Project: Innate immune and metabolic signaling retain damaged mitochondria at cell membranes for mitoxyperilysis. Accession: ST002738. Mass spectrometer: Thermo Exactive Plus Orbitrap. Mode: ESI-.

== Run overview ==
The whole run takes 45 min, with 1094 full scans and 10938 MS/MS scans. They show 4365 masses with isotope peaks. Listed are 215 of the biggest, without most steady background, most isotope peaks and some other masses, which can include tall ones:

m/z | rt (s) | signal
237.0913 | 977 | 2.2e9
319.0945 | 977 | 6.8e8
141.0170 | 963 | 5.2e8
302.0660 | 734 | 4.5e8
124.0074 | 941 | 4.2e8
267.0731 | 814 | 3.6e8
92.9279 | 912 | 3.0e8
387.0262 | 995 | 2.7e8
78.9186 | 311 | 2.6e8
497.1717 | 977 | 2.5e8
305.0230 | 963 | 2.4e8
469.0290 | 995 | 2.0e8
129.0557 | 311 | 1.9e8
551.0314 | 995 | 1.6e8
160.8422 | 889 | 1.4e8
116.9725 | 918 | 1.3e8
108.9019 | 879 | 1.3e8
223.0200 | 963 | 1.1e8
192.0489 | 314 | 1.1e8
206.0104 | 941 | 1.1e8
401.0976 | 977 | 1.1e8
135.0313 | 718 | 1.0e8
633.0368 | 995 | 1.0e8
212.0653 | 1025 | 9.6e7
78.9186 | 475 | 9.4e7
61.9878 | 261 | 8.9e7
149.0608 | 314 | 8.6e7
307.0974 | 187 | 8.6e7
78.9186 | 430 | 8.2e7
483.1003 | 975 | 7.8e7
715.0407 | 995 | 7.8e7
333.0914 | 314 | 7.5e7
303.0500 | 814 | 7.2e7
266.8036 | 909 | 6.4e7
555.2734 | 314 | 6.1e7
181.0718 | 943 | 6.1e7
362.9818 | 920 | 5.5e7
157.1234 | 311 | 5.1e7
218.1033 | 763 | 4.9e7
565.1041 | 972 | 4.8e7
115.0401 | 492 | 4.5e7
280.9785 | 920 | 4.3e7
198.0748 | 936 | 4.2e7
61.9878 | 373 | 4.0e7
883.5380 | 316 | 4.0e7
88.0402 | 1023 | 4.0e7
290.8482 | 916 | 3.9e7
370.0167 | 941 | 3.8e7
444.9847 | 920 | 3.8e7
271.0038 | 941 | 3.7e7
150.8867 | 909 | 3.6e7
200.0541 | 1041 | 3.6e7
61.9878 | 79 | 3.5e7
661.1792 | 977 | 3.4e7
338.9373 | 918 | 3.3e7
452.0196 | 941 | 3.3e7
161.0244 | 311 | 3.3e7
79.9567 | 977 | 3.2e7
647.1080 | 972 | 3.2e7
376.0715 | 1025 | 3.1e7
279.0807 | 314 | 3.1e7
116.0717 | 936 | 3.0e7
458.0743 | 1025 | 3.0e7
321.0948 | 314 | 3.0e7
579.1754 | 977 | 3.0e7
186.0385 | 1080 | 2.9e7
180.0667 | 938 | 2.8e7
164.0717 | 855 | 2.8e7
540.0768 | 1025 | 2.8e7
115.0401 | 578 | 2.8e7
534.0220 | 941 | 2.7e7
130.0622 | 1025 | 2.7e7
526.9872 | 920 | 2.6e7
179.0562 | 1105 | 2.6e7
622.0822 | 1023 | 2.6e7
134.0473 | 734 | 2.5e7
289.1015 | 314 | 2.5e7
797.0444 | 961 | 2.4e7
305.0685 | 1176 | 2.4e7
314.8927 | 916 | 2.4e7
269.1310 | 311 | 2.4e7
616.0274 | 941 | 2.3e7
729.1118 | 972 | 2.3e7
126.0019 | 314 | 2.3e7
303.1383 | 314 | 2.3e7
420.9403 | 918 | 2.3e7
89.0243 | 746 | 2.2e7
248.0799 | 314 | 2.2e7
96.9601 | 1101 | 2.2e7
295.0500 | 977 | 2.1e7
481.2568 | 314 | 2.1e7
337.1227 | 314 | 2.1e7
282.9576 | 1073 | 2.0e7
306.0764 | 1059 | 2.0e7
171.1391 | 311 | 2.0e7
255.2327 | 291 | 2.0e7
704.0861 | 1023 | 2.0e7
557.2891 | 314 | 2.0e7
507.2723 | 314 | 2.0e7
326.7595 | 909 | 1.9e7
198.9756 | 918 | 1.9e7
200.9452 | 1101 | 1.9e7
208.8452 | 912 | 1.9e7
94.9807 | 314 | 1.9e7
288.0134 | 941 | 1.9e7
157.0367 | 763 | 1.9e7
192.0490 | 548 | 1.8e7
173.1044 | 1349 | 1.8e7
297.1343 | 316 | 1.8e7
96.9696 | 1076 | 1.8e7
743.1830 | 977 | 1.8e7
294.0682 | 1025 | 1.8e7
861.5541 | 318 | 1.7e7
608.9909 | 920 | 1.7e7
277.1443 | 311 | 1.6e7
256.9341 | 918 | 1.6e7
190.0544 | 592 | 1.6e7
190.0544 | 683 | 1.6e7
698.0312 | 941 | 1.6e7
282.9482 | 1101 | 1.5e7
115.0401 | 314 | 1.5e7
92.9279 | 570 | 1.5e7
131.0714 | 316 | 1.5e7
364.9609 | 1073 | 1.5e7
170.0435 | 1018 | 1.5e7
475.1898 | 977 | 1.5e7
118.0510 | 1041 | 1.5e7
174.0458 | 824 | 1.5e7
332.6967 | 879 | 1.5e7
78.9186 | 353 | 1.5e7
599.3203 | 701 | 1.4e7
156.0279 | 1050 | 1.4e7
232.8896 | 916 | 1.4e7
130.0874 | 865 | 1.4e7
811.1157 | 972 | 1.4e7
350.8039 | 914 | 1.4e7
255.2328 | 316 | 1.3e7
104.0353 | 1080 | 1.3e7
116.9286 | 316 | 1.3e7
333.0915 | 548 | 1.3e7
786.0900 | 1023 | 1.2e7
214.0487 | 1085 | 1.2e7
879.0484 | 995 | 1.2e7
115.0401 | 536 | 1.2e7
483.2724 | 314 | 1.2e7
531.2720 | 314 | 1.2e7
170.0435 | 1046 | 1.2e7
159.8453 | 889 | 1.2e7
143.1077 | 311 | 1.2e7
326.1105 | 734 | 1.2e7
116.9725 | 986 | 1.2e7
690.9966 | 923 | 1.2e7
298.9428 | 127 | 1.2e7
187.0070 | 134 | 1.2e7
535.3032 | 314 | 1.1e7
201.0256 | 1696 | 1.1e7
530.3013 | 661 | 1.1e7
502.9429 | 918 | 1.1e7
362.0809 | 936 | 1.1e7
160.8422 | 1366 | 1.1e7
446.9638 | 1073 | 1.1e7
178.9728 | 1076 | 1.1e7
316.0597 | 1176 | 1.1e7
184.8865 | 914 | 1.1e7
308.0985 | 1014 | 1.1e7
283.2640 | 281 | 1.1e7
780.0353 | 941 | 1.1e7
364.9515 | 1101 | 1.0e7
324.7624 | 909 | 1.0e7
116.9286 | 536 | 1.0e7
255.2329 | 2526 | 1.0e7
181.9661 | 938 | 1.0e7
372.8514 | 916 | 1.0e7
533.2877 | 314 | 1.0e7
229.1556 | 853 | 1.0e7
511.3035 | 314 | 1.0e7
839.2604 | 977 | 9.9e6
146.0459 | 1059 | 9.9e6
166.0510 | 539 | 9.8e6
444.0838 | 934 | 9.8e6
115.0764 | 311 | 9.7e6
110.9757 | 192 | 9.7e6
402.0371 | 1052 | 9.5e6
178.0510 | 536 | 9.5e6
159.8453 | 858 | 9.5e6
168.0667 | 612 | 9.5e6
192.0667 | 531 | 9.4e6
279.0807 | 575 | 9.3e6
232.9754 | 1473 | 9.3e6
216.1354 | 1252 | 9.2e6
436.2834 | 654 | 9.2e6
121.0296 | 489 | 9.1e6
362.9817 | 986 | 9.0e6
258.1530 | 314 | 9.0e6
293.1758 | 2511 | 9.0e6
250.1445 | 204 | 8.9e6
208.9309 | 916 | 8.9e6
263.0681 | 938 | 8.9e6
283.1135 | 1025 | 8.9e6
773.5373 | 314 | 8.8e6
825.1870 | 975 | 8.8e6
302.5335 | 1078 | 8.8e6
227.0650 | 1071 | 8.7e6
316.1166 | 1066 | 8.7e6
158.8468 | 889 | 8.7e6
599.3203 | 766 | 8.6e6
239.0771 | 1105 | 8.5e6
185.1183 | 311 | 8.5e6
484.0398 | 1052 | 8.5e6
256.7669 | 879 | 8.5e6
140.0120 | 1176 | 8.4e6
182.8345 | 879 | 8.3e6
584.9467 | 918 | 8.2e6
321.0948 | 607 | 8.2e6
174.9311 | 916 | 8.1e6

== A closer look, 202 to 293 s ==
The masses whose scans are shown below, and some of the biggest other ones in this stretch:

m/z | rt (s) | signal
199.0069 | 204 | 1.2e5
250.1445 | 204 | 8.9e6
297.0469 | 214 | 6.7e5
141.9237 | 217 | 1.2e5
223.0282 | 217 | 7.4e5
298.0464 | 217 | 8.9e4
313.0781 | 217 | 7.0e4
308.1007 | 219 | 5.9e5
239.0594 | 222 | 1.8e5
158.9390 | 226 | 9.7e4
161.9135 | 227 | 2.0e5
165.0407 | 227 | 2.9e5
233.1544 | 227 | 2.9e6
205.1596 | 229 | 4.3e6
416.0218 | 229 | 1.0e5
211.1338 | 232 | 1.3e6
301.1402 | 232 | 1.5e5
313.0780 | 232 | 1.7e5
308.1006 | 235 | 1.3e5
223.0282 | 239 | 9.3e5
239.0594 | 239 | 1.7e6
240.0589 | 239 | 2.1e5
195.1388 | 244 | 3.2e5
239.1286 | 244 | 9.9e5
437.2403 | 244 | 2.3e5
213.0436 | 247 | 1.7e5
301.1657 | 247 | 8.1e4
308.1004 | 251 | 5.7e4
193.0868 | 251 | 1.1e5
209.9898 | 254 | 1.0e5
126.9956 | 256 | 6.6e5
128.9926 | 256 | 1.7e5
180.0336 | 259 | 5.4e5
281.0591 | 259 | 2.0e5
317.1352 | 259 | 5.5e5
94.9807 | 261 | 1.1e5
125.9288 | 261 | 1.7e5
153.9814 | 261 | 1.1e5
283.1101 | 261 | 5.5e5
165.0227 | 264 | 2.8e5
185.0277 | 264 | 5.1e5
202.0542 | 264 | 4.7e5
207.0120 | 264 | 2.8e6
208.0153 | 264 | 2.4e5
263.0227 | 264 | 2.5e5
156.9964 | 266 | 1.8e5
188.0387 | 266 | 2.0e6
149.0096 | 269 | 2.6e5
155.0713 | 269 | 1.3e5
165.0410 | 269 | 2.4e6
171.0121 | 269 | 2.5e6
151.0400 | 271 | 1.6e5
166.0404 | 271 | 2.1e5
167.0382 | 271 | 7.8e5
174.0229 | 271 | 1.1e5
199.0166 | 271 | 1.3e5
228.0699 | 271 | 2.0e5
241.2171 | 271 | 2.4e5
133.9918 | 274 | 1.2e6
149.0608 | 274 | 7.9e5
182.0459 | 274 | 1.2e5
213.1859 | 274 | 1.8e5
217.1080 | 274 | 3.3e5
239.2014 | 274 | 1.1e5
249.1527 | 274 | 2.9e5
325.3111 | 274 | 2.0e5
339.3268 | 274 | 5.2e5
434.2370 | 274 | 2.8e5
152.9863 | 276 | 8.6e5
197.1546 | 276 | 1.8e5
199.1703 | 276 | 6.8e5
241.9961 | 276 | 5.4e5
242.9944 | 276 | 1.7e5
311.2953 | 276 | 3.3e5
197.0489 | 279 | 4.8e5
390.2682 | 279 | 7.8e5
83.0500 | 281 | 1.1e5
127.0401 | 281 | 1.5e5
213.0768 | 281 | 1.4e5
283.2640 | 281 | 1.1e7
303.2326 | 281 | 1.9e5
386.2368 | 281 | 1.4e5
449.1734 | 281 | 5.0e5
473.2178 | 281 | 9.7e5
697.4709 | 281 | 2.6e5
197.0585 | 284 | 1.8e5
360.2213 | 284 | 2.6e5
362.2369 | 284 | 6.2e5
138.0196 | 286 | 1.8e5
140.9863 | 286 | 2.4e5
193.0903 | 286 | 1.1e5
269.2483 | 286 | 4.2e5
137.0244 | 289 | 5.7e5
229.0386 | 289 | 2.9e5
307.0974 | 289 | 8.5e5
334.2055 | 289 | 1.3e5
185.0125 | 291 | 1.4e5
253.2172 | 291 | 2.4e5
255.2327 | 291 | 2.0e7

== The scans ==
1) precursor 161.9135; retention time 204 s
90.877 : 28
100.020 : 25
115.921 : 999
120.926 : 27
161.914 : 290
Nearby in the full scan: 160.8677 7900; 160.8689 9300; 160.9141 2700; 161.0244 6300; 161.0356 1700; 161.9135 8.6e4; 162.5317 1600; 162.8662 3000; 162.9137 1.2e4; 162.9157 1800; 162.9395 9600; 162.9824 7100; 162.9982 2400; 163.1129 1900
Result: Likely inorganic or metal-containing ion. Estimated probability 0.65.

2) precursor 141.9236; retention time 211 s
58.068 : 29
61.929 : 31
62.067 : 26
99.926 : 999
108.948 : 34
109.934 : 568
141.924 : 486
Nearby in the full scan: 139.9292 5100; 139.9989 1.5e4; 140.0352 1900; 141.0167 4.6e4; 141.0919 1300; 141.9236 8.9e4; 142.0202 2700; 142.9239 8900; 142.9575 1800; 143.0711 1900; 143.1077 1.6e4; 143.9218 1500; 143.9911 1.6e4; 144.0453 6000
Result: Likely inorganic or metal-containing ion. A better scan would help confirm this. Estimated probability 0.63.

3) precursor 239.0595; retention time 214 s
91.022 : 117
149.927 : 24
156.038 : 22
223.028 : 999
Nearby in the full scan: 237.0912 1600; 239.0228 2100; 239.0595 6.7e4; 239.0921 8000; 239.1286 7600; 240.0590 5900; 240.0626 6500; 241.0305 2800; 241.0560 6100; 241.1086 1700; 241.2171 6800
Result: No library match. Tentative formulas, best first: C8H15O6S-, score 0.87; C11H12ClN2O2-, score 0.13. Top candidate: [M-H]- of C8H16O6S. Assuming C8H15O6S-: assigned product ions: 223.028 C7H11O6S-, 91.022 C3H7OS-.

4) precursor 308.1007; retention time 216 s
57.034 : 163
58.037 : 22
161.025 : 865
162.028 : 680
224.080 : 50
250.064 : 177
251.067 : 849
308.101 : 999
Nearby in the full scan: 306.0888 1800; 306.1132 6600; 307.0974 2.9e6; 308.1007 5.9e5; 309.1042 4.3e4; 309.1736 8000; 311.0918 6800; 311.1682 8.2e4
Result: The ion is C19H15O4-. What was isolated is the M+1 isotope of that ion.

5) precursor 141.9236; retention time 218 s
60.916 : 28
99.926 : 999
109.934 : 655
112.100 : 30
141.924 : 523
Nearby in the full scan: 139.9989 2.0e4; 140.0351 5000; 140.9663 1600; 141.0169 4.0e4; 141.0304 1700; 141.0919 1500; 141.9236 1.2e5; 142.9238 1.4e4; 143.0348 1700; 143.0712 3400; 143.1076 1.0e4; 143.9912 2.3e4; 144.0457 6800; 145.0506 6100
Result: Likely inorganic or metal-containing ion. A better scan would help confirm this. Estimated probability 0.64.

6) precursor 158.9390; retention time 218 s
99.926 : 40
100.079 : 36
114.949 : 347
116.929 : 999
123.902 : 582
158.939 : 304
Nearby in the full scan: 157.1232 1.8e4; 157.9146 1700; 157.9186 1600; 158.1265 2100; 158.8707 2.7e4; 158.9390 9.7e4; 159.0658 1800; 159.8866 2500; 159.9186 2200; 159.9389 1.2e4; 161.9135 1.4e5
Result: Likely inorganic or metal-containing ion. Estimated probability 0.80.

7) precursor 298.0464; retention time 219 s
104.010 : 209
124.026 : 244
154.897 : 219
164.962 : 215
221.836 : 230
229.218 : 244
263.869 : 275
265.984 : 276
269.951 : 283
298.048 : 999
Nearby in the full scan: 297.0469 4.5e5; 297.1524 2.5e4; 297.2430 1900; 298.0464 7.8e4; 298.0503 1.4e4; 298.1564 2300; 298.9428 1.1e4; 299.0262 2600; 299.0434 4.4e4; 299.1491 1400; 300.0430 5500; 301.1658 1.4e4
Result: Likely inorganic or metal-containing ion. Estimated probability 0.65.

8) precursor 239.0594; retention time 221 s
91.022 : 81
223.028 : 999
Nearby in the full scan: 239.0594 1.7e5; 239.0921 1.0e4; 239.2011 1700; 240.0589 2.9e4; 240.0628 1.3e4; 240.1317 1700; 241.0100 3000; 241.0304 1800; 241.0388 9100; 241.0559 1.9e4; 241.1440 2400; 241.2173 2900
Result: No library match. Tentative formulas, best first: C8H15O6S-, score 0.87; C11H12ClN2O2-, score 0.13. Top candidate: [M-H]- of C8H16O6S. Assuming C8H15O6S-: fragment formulas: 223.028 C7H11O6S-, 91.022 C3H7OS-.

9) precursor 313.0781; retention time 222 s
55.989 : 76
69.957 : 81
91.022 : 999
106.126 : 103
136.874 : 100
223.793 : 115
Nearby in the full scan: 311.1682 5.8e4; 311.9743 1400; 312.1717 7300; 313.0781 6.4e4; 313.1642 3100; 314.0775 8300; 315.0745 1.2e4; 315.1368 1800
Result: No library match. Tentative formulas, best first: C11H21O6S2-, score 0.12.

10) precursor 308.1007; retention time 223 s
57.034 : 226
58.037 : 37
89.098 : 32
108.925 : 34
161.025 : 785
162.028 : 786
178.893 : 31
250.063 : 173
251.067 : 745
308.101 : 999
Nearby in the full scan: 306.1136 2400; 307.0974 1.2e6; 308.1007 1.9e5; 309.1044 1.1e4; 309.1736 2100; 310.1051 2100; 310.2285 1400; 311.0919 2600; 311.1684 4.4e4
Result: The ion is C19H15O4-. What was isolated is the M+1 isotope of that ion.

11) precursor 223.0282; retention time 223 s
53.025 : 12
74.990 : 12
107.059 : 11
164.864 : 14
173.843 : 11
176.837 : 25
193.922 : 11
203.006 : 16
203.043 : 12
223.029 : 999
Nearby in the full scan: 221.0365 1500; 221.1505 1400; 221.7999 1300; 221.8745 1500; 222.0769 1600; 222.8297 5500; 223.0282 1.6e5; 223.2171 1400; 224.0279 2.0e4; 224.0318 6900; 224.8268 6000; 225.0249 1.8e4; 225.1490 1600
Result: The ion is C7H11O6S-. A better scan would help confirm this.

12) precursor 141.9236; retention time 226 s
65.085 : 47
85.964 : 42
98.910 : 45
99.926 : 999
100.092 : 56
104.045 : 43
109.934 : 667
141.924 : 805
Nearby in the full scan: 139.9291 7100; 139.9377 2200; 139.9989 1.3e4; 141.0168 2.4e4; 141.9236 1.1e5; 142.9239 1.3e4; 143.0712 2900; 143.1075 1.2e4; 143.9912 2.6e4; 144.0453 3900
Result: Likely inorganic or metal-containing ion. Estimated probability 0.65.

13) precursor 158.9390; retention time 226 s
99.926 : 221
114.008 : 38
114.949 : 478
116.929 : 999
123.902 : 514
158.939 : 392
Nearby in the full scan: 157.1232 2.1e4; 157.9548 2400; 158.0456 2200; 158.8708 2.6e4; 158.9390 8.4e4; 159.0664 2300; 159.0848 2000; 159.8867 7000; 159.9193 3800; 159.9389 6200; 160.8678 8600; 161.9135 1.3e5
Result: Likely inorganic or metal-containing ion. Estimated probability 0.80.

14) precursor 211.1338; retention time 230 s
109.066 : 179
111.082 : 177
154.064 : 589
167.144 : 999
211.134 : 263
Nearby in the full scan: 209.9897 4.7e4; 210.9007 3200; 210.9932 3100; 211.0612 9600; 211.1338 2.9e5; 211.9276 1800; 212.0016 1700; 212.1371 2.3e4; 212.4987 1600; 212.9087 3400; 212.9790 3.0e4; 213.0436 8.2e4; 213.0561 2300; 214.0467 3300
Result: Likely formula C12H20O3 ([M-H]-, ion C12H19O3-). Estimated probability 0.99.
Structure candidates for C12H20O3 [M-H]-, most likely first:
  2-tert-butyl-5,5-dimethyl-4-oxohex-2-enoic acid, CC(C)(C)C(=O)C=C(C(=O)O)C(C)(C)C, p=0.06
  3,3-bis(2-methylpropyl)oxolane-2,5-dione, CC(C)CC1(CC(C)C)CC(=O)OC1=O, p=0.06
  3,5-ditert-butyl-5-hydroxyfuran-2-one, CC(C)(C)C1=CC(O)(C(C)(C)C)OC1=O, p=0.06
  3,4-ditert-butyloxolane-2,5-dione, CC(C)(C)C1C(=O)OC(=O)C1C(C)(C)C, p=0.03
  other, p=0.79
Annotated peaks:
  109.066 = C7H9O-
  111.082 = C7H11O-
  154.064 = C8H10O3-•
  167.144 = C11H19O- loss of CO2
  211.134 = C12H19O3- precursor

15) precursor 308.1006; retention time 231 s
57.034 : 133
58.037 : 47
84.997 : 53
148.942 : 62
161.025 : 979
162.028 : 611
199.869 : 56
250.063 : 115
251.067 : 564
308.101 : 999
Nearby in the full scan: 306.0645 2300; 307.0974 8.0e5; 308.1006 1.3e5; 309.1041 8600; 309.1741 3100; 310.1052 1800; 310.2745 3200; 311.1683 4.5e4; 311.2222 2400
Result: Likely formula C19H16O4 ([M-H]-, ion C19H15O4-). Estimated probability 0.90. Likely class: Coumarins and derivatives. What was isolated is the M+1 isotope of that ion.

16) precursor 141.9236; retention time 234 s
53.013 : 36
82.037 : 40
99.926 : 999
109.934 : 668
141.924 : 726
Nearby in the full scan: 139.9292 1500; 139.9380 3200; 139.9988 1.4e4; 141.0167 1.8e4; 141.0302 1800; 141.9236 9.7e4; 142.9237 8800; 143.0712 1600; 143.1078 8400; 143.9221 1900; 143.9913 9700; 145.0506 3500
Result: Likely inorganic or metal-containing ion. A better scan would help confirm this. Estimated probability 0.78.

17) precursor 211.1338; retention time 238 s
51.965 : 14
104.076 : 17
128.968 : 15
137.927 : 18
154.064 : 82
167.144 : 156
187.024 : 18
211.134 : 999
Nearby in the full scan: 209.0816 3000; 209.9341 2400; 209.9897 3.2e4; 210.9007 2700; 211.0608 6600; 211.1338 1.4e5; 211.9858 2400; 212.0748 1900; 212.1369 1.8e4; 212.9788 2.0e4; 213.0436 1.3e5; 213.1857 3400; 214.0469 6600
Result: Likely formula C12H20O3 ([M-H]-, ion C12H19O3-). Estimated probability 0.87.
Annotated peaks:
  154.064 = C8H10O3-•
  167.144 = C11H19O- loss of CO2
  211.134 = C12H19O3- precursor

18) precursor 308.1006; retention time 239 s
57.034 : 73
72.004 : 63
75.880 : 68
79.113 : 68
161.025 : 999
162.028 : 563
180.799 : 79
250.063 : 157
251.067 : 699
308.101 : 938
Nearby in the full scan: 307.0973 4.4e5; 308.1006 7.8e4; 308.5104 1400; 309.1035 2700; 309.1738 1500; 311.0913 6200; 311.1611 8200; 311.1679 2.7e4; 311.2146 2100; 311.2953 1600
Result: The ion is C19H15O4-. What was isolated is the M+1 isotope of that ion.

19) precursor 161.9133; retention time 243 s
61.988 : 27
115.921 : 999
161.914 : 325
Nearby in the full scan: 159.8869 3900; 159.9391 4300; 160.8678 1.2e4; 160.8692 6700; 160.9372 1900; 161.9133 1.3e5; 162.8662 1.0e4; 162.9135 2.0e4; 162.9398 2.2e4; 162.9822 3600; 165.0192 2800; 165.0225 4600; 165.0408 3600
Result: Likely inorganic or metal-containing ion. Estimated probability 0.65.

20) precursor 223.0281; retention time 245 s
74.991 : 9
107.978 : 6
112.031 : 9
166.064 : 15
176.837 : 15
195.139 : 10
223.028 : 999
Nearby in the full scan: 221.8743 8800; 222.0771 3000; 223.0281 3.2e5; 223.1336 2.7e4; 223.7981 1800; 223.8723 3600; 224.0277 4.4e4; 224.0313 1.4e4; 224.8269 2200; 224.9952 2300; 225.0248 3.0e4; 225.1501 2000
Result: Best ion formula, uncertain: C7H11O6S-. A better scan would help confirm this.

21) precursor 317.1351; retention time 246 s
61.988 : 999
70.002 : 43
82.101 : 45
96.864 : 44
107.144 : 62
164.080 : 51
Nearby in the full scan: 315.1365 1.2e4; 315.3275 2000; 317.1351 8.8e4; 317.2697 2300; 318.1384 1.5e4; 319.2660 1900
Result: Best ion formula, uncertain: C13H21N2O7-. A better scan would help confirm this. Estimated probability 0.69.

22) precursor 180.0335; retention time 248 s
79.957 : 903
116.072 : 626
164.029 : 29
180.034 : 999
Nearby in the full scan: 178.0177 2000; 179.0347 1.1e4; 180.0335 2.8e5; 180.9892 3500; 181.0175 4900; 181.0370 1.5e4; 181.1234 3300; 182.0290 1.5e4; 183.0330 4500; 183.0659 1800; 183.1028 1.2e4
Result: Likely formula C5H11NO4S ([M-H]-, ion C5H10NO4S-). Estimated probability 0.99.
Structure candidates for C5H11NO4S [M-H]-, most likely first:
  CC(C)C(N)C(=O)S(=O)(=O)O (in silico), p=0.15
  diethylamino(oxo)methanesulfonic acid, CCN(CC)C(=O)S(=O)(=O)O, p=0.06
  Acamprosate, CC(=O)NCCCS(=O)(=O)O, p=0.04
  2-(propanoylamino)ethanesulfonic acid, CCC(=O)NCCS(=O)(=O)O, p=0.03
  other, p=0.72
Annotated peaks:
  116.072 = C5H10NO2- loss of O2S
  180.034 = C5H10NO4S- precursor

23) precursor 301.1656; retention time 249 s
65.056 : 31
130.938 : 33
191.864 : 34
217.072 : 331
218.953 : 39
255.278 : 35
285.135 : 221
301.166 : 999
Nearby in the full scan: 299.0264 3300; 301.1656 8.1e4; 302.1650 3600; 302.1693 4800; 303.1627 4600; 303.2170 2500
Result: Best ion formula, uncertain: C15H25O6-. A better scan would help confirm this. Estimated probability 0.90.
Annotated peaks:
  217.072 = C9H13O6- loss of C6H12
  285.135 = C14H21O6- loss of CH4
  301.166 = C15H25O6- precursor

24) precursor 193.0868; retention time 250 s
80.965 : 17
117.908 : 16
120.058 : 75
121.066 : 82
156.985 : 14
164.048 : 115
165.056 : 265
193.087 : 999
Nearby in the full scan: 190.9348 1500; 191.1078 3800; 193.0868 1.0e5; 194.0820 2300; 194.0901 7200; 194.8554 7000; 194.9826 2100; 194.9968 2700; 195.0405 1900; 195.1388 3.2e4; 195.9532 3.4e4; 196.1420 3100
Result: Likely formula C11H14O3 ([M-H]-, ion C11H13O3-). Estimated probability 0.99. Likely class: Benzene and substituted derivatives.
Annotated peaks:
  120.058 = C8H8O-•
  121.066 = C8H9O- loss of C3H4O2
  164.048 = C9H8O3-•
  165.056 = C9H9O3- loss of C2H4
  193.087 = C11H13O3- precursor

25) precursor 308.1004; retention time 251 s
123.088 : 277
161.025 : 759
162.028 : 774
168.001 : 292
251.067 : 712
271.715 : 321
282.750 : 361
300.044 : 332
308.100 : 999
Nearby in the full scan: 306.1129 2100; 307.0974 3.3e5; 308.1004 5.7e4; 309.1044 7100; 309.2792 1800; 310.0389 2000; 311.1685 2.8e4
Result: The ion is C19H15O4-. What was isolated is the M+1 isotope of that ion.

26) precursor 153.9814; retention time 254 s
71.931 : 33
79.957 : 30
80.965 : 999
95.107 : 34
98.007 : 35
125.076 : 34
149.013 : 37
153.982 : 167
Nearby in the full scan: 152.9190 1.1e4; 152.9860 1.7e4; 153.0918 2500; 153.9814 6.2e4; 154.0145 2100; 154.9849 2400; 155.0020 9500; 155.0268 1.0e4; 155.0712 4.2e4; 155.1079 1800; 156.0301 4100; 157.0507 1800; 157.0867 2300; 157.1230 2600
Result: Best ion formula, uncertain: C2H4NO5S-. Estimated probability 0.67.
Structure candidates for C2H5NO5S [M-H]-, most likely first:
  2-amino-2-sulfoacetic acid, NC(C(=O)O)S(=O)(=O)O, p=0.17
  (2-amino-2-oxoethyl) hydrogen sulfate, NC(=O)COS(=O)(=O)O, p=0.06
  acetyloxysulfamic acid, CC(=O)ONS(=O)(=O)O, p=0.03
  other, p=0.74
Annotated peaks:
  80.965 = HO3S- loss of C2H3NO2
  153.982 = C2H4NO5S- precursor

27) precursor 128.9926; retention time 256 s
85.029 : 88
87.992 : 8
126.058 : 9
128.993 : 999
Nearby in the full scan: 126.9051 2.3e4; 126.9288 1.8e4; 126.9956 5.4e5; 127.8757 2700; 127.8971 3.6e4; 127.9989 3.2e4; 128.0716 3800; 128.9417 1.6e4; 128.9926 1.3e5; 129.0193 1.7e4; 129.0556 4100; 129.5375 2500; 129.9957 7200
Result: Best ion formula, uncertain: C6H4ClO-. What was isolated is the M+2 isotope of that ion.

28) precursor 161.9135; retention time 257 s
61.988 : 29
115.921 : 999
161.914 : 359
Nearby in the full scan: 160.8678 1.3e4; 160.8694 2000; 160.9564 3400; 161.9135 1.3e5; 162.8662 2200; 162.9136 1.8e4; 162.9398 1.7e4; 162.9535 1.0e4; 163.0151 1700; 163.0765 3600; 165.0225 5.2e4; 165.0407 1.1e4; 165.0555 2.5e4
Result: Likely inorganic or metal-containing ion. Estimated probability 0.65.

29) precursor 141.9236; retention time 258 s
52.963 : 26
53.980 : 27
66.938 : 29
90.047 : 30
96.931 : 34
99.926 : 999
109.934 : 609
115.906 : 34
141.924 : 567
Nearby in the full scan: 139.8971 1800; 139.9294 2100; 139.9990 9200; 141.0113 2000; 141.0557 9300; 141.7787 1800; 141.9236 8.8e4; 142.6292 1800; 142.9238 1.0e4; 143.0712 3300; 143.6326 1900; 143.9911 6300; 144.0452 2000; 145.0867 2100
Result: Likely inorganic or metal-containing ion. A better scan would help confirm this. Estimated probability 0.78.

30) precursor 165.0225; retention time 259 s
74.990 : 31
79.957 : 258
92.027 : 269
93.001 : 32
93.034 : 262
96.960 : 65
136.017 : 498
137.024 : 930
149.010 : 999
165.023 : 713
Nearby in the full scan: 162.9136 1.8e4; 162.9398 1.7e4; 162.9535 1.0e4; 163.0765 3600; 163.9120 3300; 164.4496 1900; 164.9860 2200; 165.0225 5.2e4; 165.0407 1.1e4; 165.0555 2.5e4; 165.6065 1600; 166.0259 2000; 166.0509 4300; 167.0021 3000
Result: Best ion formula, uncertain: C5H9O4S-. A better scan would help confirm this.

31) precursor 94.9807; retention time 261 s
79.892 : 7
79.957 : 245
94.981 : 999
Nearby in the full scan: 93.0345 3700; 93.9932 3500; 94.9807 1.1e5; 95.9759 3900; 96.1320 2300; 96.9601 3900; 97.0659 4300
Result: The ion is CH3O3S-. Possibly formed in the source. Estimated probability 0.93.

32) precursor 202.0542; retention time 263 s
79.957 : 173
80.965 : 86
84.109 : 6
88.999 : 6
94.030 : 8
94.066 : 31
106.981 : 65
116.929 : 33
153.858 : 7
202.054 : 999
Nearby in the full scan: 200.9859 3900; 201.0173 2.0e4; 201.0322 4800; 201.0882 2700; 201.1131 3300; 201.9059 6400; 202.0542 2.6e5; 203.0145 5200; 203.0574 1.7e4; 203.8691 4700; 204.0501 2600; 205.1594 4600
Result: Tentatively 2-(2,5-dimethylpyrrol-1-yl)ethanesulfonic acid, Cc1ccc(C)n1CCS(=O)(=O)O or a related isomer (C8H13NO3S, [M-H]-). Estimated probability 0.51.
Structure candidates for C8H13NO3S [M-H]-, most likely first:
  2-(2,5-dimethylpyrrol-1-yl)ethanesulfonic acid, Cc1ccc(C)n1CCS(=O)(=O)O, p=0.46
  other, p=0.54
Annotated peaks:
  80.965 = HO3S-
  94.030 = C5H4NO-
  94.066 = C6H8N-
  106.981 = C2H3O3S- loss of C6H9N
  202.054 = C8H12NO3S- precursor

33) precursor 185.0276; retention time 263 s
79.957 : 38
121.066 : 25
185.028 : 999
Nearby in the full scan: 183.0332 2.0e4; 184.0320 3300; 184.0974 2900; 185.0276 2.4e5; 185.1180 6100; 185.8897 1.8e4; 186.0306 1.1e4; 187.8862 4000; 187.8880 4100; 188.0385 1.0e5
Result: Likely formula C8H10O3S ([M-H]-, ion C8H9O3S-). Estimated probability 0.91. Likely class: Benzene and substituted derivatives.
Structure candidates for C8H10O3S [M-H]-, most likely first:
  2-ethylbenzenesulfonic acid, CCc1ccccc1S(=O)(=O)O, p=0.38
  4-ethylphenylsulfonic acid, CCc1ccc(S(=O)(=O)O)cc1, p=0.13
  other, p=0.49
Annotated peaks:
  121.066 = C8H9O- loss of O2S
  185.028 = C8H9O3S- precursor

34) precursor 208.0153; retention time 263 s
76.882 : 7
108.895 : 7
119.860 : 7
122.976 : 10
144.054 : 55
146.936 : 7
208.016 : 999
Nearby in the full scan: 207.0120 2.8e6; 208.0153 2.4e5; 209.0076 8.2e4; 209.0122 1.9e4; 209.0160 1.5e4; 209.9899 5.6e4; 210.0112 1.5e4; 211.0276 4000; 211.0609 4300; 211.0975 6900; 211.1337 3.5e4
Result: The ion is C10H7O3S-. What was isolated is the M+1 isotope of that ion.

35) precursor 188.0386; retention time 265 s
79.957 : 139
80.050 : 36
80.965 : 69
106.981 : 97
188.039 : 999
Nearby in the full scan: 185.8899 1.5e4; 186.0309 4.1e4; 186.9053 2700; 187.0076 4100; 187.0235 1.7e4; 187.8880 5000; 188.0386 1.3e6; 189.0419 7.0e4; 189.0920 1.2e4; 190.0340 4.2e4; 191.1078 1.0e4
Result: The ion is C7H10NO3S-. Estimated probability 1.00.
Annotated peaks:
  80.050 = C5H6N-
  80.965 = HO3S-
  106.981 = C2H3O3S- loss of C5H7N
  188.039 = C7H10NO3S- precursor

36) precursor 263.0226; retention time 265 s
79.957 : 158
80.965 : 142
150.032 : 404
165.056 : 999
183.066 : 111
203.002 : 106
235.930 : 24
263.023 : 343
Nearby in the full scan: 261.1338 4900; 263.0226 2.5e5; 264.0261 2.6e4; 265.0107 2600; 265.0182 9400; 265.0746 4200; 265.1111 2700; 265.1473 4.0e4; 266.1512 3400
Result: The ion is C9H11O7S-. Estimated probability 1.00.
Annotated peaks:
  80.965 = HO3S-
  150.032 = C8H6O3-•
  165.056 = C9H9O3- loss of H2O4S
  183.066 = C9H11O4- loss of SO3
  203.002 = C7H7O5S- loss of C2H4O2
  263.023 = C9H11O7S- precursor

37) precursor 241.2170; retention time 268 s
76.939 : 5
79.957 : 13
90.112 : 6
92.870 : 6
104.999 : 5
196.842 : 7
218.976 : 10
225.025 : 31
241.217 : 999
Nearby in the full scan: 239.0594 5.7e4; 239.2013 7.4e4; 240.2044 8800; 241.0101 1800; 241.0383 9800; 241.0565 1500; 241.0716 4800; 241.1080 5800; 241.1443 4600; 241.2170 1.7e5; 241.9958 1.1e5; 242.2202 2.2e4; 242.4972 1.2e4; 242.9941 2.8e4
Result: Best ion formula, uncertain: C15H29O2-.

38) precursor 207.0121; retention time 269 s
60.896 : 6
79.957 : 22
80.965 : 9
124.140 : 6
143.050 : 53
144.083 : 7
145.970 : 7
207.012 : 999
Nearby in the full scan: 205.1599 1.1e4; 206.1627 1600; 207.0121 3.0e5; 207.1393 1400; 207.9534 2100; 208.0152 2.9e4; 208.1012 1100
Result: Likely formula C10H8O3S ([M-H]-, ion C10H7O3S-). Estimated probability 0.96.
Annotated peaks:
  80.965 = HO3S-
  143.050 = C10H7O- loss of O2S
  207.012 = C10H7O3S- precursor

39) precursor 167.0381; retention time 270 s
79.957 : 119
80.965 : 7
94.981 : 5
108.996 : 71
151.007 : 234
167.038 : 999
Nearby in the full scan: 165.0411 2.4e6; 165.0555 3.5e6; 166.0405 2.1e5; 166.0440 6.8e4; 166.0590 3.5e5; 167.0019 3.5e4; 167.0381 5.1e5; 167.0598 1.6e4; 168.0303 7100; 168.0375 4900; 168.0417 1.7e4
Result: Likely formula C5H12O4S ([M-H]-, ion C5H11O4S-). Estimated probability 0.96.
Structure candidates for C5H12O4S [M-H]-, most likely first:
  3-hydroxy-3-methylbutane-1-sulfonic acid, CC(C)(O)CCS(=O)(=O)O, p=0.12
  3-hydroxy-3-methylbutane-2-sulfonic acid, CC(C(C)(C)O)S(=O)(=O)O, p=0.11
  3-hydroxypentane-2-sulfonic acid, CCC(O)C(C)S(=O)(=O)O, p=0.04
  other, p=0.73
Annotated peaks:
  108.996 = C2H5O3S- loss of C3H6O
  151.007 = C4H7O4S- loss of CH4
  167.038 = C5H11O4S- precursor

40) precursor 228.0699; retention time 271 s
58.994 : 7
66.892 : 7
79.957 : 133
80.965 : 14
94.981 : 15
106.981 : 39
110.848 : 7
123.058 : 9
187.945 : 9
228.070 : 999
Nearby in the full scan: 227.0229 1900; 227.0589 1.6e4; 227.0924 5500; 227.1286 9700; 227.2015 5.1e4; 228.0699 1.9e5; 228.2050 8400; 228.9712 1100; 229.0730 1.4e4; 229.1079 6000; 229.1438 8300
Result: Likely formula C10H15NO3S ([M-H]-, ion C10H14NO3S-). Estimated probability 0.96.
Structure candidates for C10H15NO3S [M-H]-, most likely first:
  Cc1cccc(C)c1NCCS(=O)(=O)O (in silico), p=0.12
  Cc1cccc(NCCS(=O)(=O)O)c1C (in silico), p=0.06
  2-(2-phenylethylamino)ethanesulfonic acid, O=S(=O)(O)CCNCCc1ccccc1, p=0.03
  other, p=0.79
Annotated peaks:
  80.965 = HO3S-
  94.981 = CH3O3S-
  106.981 = C2H3O3S-
  228.070 = C10H14NO3S- precursor

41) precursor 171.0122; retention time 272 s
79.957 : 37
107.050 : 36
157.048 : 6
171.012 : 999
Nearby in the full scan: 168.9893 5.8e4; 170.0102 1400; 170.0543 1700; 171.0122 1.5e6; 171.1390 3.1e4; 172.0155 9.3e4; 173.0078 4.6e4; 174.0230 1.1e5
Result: Tentatively p-Toluenesulfonic acid, Cc1ccc(S(=O)(=O)O)cc1 or a related isomer (C7H8O3S, [M-H]-). Estimated probability 0.52.
Structure candidates for C7H8O3S [M-H]-, most likely first:
  p-Toluenesulfonic acid, Cc1ccc(S(=O)(=O)O)cc1, p=0.48
  2-Methylbenzenesulfonic acid, Cc1ccccc1S(=O)(=O)O, p=0.17
  cyclohexa-2,4-dien-1-ylidenemethanesulfonic acid, O=S(=O)(O)C=C1C=CC=CC1, p=0.07
  other, p=0.28
Annotated peaks:
  107.050 = C7H7O- loss of O2S
  171.012 = C7H7O3S- precursor

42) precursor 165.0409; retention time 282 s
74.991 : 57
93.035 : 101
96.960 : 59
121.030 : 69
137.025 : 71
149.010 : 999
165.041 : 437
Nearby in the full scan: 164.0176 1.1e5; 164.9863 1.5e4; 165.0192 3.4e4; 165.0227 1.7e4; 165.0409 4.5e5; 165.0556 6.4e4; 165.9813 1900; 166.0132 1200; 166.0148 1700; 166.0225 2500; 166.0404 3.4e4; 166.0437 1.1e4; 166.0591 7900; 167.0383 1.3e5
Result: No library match. Tentative formulas, best first: C6H13OS2-, score 0.49.

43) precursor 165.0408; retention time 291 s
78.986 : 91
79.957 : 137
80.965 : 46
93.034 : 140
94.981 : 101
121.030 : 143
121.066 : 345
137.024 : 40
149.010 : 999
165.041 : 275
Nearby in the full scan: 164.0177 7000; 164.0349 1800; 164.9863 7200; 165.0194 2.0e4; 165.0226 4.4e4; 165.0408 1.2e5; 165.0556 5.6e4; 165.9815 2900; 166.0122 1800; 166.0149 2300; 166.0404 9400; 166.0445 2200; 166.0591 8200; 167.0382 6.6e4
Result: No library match. No formula scored well. The spectrum may be mixed.

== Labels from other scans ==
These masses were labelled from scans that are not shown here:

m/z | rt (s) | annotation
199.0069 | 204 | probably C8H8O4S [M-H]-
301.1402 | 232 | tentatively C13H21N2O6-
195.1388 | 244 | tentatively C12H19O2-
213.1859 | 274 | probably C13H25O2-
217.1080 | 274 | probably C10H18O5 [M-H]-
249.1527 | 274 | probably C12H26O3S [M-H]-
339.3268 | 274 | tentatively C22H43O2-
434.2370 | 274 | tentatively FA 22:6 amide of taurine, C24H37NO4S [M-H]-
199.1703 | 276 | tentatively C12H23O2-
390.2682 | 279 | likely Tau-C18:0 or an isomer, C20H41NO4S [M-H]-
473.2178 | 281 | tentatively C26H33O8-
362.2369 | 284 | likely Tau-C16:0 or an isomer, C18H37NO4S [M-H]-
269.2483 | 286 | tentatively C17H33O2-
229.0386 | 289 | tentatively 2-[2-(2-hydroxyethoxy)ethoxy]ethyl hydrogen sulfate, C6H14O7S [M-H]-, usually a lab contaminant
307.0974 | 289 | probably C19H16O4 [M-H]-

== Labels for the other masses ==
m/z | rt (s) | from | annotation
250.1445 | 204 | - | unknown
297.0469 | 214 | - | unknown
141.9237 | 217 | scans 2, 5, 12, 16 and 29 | probably an inorganic or metal-containing ion
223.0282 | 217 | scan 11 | probably C7H11O6S-
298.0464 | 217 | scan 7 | probably an inorganic or metal-containing ion
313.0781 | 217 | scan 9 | unknown
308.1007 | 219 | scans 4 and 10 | perhaps an isotope peak of C19H15O4-
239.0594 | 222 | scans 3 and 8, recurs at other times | unknown (perhaps background, or a peak's tail)
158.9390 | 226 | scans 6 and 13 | probably an inorganic or metal-containing ion
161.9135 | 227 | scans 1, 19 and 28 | probably an inorganic or metal-containing ion
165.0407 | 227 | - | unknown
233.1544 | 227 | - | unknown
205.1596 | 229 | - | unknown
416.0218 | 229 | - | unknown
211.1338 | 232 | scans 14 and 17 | probably C12H20O3 [M-H]-
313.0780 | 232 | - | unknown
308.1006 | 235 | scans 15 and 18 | perhaps an isotope peak of C19H15O4-
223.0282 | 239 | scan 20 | tentatively C7H11O6S-
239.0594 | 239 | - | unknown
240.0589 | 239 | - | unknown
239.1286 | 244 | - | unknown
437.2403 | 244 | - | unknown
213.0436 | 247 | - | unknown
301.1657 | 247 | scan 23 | tentatively C15H25O6-
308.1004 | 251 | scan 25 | perhaps an isotope peak of C19H15O4-
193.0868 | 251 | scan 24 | probably C11H14O3 [M-H]-
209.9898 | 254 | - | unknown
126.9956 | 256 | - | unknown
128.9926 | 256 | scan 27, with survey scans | probably an isotope peak of 126.9956
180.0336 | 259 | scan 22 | probably C5H11NO4S [M-H]-
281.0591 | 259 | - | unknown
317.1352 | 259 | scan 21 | tentatively C13H21N2O7-
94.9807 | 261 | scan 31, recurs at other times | probably CH3O3S- (perhaps background, or a peak's tail)
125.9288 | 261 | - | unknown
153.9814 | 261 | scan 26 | tentatively C2H4NO5S-
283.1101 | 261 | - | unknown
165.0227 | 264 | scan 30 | tentatively C5H9O4S-
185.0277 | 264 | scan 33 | probably C8H10O3S [M-H]-
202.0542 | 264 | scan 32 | tentatively 2-(2,5-dimethylpyrrol-1-yl)ethanesulfonic acid or an isomer, C8H13NO3S [M-H]-
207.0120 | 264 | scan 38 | probably C10H8O3S [M-H]-
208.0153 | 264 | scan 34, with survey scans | probably an isotope peak of 207.0120
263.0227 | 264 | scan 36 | C9H11O7S-
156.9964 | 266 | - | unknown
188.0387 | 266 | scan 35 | C7H10NO3S-
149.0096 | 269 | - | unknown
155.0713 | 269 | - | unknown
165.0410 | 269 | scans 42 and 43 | unknown
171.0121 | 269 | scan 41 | tentatively p-Toluenesulfonic acid or an isomer, C7H8O3S [M-H]-, usually a lab contaminant
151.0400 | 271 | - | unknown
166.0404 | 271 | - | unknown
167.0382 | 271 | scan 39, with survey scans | probably an isotope peak of 165.0410, and not the ion that its scan alone suggests
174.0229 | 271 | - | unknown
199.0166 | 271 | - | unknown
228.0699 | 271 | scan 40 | probably C10H15NO3S [M-H]-
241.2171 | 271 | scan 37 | tentatively C15H29O2-
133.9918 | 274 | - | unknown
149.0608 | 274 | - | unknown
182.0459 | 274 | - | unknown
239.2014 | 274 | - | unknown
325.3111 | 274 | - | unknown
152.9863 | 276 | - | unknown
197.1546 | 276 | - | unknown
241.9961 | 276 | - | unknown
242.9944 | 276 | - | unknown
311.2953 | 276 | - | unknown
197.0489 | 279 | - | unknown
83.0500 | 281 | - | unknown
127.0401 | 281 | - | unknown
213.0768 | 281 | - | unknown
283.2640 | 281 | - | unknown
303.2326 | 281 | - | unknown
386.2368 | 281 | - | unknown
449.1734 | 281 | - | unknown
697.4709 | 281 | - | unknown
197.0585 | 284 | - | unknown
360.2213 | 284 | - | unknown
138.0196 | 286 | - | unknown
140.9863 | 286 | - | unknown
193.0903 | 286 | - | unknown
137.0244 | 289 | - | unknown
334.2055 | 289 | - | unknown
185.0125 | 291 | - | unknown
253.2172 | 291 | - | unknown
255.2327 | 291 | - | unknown